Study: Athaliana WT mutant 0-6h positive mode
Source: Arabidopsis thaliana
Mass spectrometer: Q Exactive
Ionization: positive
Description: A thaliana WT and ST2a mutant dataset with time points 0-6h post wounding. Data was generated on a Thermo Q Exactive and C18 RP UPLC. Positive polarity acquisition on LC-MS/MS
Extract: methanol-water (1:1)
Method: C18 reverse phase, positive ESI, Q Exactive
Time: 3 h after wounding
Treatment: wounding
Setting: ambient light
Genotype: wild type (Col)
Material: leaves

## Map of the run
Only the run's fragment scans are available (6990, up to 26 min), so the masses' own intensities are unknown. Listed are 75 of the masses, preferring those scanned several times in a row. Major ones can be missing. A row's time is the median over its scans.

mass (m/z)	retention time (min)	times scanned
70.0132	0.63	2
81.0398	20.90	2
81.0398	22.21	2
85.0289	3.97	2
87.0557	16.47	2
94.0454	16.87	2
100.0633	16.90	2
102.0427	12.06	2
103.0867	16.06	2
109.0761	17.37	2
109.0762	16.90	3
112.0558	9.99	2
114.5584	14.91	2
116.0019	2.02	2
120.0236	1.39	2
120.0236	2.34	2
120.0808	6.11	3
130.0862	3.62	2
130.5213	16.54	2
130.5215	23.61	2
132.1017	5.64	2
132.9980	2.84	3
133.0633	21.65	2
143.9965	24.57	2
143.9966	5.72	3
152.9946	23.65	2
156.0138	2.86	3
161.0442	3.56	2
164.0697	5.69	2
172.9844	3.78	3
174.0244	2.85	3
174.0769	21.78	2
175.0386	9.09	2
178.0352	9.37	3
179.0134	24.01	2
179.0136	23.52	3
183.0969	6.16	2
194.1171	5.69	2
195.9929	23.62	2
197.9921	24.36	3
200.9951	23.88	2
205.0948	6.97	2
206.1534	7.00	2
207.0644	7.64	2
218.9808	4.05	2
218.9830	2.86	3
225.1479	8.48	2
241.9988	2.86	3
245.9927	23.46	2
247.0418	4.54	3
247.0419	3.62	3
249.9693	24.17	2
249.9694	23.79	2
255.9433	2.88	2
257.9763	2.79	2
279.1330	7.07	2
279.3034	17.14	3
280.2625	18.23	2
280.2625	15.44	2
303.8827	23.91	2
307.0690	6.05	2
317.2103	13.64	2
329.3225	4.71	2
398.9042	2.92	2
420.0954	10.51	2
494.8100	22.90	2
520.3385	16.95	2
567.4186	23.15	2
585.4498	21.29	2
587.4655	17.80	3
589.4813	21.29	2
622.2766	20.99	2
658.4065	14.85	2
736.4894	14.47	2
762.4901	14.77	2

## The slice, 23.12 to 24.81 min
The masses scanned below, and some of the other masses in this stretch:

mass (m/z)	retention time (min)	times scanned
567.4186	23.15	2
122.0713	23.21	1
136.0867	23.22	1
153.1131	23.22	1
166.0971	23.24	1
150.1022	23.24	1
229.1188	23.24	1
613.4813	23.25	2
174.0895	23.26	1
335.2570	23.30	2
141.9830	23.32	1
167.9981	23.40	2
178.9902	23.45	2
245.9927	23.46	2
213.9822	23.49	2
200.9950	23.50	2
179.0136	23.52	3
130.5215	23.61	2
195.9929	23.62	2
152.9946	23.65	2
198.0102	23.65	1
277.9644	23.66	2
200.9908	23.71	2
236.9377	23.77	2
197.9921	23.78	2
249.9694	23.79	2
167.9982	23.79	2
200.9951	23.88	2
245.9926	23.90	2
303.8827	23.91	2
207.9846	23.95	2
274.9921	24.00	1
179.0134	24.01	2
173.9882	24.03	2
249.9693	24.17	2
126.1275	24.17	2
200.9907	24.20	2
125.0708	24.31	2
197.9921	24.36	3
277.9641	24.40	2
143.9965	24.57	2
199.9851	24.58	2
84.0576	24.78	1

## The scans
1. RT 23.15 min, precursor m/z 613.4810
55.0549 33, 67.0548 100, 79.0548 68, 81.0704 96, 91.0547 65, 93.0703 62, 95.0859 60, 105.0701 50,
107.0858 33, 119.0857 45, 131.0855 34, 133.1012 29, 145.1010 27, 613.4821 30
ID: C39H65O5+; most likely C39H64O5 as [M+H]+. No structure assigned. Confidence 0.98. Likely class: Glycerolipids.
Peaks:
- 613.4821: precursor
- 145.1010: C11H13+
- 133.1012: C10H13+
- 131.0855: C10H11+
- 119.0857: C9H11+
- 107.0858: C8H11+
- 105.0701: C8H9+
- 95.0859: C7H11+
- 93.0703: C7H9+
- 91.0547: C7H7+
- 81.0704: C6H9+
- 79.0548: C6H7+
- 67.0548: C5H7+
- 55.0549: C4H7+

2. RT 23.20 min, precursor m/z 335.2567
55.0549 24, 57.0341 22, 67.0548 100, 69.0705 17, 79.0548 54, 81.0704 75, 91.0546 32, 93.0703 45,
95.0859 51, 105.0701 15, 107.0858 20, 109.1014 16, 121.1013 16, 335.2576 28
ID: The ion is C21H35O3+. Confidence 1.00.
Peaks:
- 335.2576: precursor
- 121.1013: C9H13+
- 109.1014: C8H13+
- 107.0858: C8H11+
- 105.0701: C8H9+
- 95.0859: C7H11+
- 93.0703: C7H9+
- 91.0546: C7H7+
- 81.0704: C6H9+
- 79.0548: C6H7+
- 69.0705: C5H9+
- 67.0548: C5H7+
- 57.0341: C3H5O+
- 55.0549: C4H7+

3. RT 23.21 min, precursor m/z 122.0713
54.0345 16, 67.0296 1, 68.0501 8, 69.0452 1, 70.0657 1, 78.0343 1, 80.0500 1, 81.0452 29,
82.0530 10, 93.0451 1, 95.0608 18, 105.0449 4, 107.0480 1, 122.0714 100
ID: The ion is C6H8N3+. Confidence 1.00.
Peaks:
- 122.0714: precursor
- 105.0449: C6H5N2+ (NH3 lost)
- 95.0608: C5H7N2+ (HCN lost)
- 81.0452: C4H5N2+ (C2H3N lost)
- 78.0343: C5H4N+ (CH4N2 lost)
- 68.0501: C4H6N+ (C2H2N2 lost)
- 67.0296: C3H3N2+ (C3H5N lost)
- 54.0345: C3H4N+ (C3H4N2 lost)

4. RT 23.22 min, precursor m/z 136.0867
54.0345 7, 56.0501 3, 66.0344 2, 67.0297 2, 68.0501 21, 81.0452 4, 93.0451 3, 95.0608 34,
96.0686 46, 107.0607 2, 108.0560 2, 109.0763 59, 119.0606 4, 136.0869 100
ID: The ion is C7H10N3+. Confidence 1.00.
Peaks:
- 136.0869: precursor
- 119.0606: C7H7N2+ (NH3 lost)
- 109.0763: C6H9N2+ (HCN lost)
- 95.0608: C5H7N2+ (C2H3N lost)
- 93.0451: C5H5N2+ (C2H5N lost)
- 81.0452: C4H5N2+ (C3H5N lost)
- 68.0501: C4H6N+ (C3H4N2 lost)
- 56.0501: C3H6N+ (C4H4N2 lost)
- 54.0345: C3H4N+ (C4H6N2 lost)

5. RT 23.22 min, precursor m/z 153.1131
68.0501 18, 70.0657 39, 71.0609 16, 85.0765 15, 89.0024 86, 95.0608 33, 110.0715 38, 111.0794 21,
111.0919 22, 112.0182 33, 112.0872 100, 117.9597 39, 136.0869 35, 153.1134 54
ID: The ion is C7H13N4+. Confidence 0.97.
Peaks:
- 153.1134: precursor
- 136.0869: C7H10N3+ (NH3 lost)
- 112.0872: C5H10N3+ (C2H3N lost)
- 111.0919: C6H11N2+ (CH2N2 lost)
- 110.0715: C5H8N3+ (C2H5N lost)
- 95.0608: C5H7N2+ (C2H6N2 lost)
- 85.0765: C4H9N2+ (C3H4N2 lost)
- 71.0609: C3H7N2+ (C4H6N2 lost)
- 70.0657: C4H8N+ (C3H5N3 lost)
- 68.0501: C4H6N+ (C3H7N3 lost)

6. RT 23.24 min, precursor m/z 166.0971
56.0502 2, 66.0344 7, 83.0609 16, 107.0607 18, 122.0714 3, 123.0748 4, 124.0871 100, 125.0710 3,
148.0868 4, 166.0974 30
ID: The ion is C8H12N3O+. Confidence 1.00.
Peaks:
- 166.0974: precursor
- 124.0871: C6H10N3+ (C2H2O lost)
- 107.0607: C6H7N2+ (C2H5NO lost)
- 83.0609: C4H7N2+ (C4H5NO lost)
- 66.0344: C4H4N+ (C4H8N2O lost)

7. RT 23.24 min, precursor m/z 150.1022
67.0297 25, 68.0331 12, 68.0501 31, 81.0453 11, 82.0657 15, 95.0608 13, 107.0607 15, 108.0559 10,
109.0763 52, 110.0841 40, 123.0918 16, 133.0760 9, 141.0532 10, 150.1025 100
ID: The ion is C8H12N3+. Confidence 0.97.
Peaks:
- 150.1025: precursor
- 133.0760: C8H9N2+ (NH3 lost)
- 123.0918: C7H11N2+ (HCN lost)
- 109.0763: C6H9N2+ (C2H3N lost)
- 108.0559: C5H6N3+ (C3H6 lost)
- 107.0607: C6H7N2+ (C2H5N lost)
- 95.0608: C5H7N2+ (C3H5N lost)
- 82.0657: C5H8N+ (C3H4N2 lost)
- 81.0453: C4H5N2+ (C4H7N lost)
- 68.0501: C4H6N+ (C4H6N2 lost)
- 67.0297: C3H3N2+ (C5H9N lost)

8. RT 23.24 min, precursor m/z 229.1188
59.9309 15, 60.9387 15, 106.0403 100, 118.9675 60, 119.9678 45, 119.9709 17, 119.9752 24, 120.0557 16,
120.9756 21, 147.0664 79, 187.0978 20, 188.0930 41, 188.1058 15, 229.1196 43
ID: The ion is C11H13N6+. Another ion of the same compound would help confirm this. Confidence 0.97.
Peaks:
- 229.1196: precursor
- 188.1058: C10H12N4+•
- 188.0930: C9H10N5+ (C2H3N lost)
- 187.0978: C10H11N4+ (CH2N2 lost)
- 147.0664: C7H7N4+ (C4H6N2 lost)
- 120.0557: C6H6N3+ (C5H7N3 lost)
- 106.0403: C5H4N3+ (C6H9N3 lost)

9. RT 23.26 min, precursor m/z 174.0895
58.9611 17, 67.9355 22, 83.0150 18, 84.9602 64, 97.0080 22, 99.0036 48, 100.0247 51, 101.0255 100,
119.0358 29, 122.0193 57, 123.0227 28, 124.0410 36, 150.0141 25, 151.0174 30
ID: Fragments with one fitting formula: 119.0358 C5H3N4+.

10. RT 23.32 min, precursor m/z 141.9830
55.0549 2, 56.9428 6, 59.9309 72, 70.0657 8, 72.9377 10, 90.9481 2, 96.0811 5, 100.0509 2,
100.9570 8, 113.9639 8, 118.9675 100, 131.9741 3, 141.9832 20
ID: Reads as inorganic or metal-containing ion. This scan alone may not settle the call. Confidence 0.78.

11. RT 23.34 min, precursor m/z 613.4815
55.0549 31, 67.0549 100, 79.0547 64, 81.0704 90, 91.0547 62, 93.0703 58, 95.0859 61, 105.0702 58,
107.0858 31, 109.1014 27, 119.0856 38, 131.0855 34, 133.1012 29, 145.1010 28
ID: C39H65O5+; most likely C39H64O5 as [M+H]+. No structure assigned. Confidence 0.98. Likely class: Glycerolipids.
Peaks:
- 145.1010: C11H13+
- 133.1012: C10H13+
- 131.0855: C10H11+
- 119.0856: C9H11+
- 109.1014: C8H13+
- 107.0858: C8H11+
- 105.0702: C8H9+
- 95.0859: C7H11+
- 93.0703: C7H9+
- 91.0547: C7H7+
- 81.0704: C6H9+
- 79.0547: C6H7+
- 67.0549: C5H7+
- 55.0549: C4H7+

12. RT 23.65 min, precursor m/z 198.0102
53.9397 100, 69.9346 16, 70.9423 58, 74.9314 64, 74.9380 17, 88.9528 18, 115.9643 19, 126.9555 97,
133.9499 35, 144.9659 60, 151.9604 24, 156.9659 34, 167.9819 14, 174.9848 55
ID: Reads as inorganic or metal-containing ion. Confidence 0.80.

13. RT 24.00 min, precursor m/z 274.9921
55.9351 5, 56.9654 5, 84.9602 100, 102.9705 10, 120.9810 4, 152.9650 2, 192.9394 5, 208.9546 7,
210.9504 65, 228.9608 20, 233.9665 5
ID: Reads as inorganic or metal-containing ion. Confidence 0.80.

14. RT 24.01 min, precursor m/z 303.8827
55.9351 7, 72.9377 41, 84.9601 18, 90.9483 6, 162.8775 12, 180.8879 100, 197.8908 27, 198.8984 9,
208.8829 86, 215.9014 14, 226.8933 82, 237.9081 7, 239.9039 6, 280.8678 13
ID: Reads as inorganic or metal-containing ion. Confidence 0.80.

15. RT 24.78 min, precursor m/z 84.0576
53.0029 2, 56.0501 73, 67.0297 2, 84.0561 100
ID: C3H6N3+; most likely C3H5N3 as [M+H]+. No structure assigned.

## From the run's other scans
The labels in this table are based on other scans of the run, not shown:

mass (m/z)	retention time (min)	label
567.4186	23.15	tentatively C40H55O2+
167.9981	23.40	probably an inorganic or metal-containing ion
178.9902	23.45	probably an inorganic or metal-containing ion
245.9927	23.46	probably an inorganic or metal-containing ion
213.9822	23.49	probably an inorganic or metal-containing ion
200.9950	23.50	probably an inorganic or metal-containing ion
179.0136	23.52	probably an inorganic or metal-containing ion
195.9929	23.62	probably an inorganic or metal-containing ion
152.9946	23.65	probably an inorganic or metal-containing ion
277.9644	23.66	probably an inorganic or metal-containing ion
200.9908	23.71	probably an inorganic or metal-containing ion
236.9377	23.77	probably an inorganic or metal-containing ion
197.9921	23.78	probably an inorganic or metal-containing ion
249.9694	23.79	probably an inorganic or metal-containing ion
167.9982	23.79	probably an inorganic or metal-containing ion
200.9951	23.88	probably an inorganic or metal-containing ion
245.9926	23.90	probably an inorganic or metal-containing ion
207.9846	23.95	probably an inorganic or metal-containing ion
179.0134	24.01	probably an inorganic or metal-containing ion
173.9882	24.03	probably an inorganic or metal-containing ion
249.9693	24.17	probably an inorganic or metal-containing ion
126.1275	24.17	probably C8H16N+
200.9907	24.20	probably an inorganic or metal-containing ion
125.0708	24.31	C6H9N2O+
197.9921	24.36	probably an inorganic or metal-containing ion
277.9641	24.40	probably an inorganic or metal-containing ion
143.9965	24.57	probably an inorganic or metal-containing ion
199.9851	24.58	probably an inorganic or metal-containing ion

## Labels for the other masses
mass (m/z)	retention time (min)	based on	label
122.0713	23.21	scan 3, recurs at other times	C6H8N3+ (perhaps background, or a peak's tail)
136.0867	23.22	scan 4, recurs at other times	C7H10N3+ (perhaps background, or a peak's tail)
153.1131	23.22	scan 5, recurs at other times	C7H13N4+ (perhaps background, or a peak's tail)
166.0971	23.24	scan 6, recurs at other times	C8H12N3O+ (perhaps background, or a peak's tail)
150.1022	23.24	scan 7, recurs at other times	C8H12N3+ (perhaps background, or a peak's tail)
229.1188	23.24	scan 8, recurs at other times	probably C11H13N6+ (perhaps background, or a peak's tail)
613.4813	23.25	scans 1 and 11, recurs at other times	probably C39H64O5 [M+H]+ (perhaps background, or a peak's tail)
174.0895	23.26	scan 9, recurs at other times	no label (perhaps background, or a peak's tail)
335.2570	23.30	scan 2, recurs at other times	C21H35O3+ (perhaps background, or a peak's tail)
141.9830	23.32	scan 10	probably an inorganic or metal-containing ion
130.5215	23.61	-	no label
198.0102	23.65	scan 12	probably an inorganic or metal-containing ion
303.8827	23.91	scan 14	probably an inorganic or metal-containing ion
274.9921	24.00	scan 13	probably an inorganic or metal-containing ion
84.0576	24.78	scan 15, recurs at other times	probably C3H5N3 [M+H]+ (perhaps background, or a peak's tail)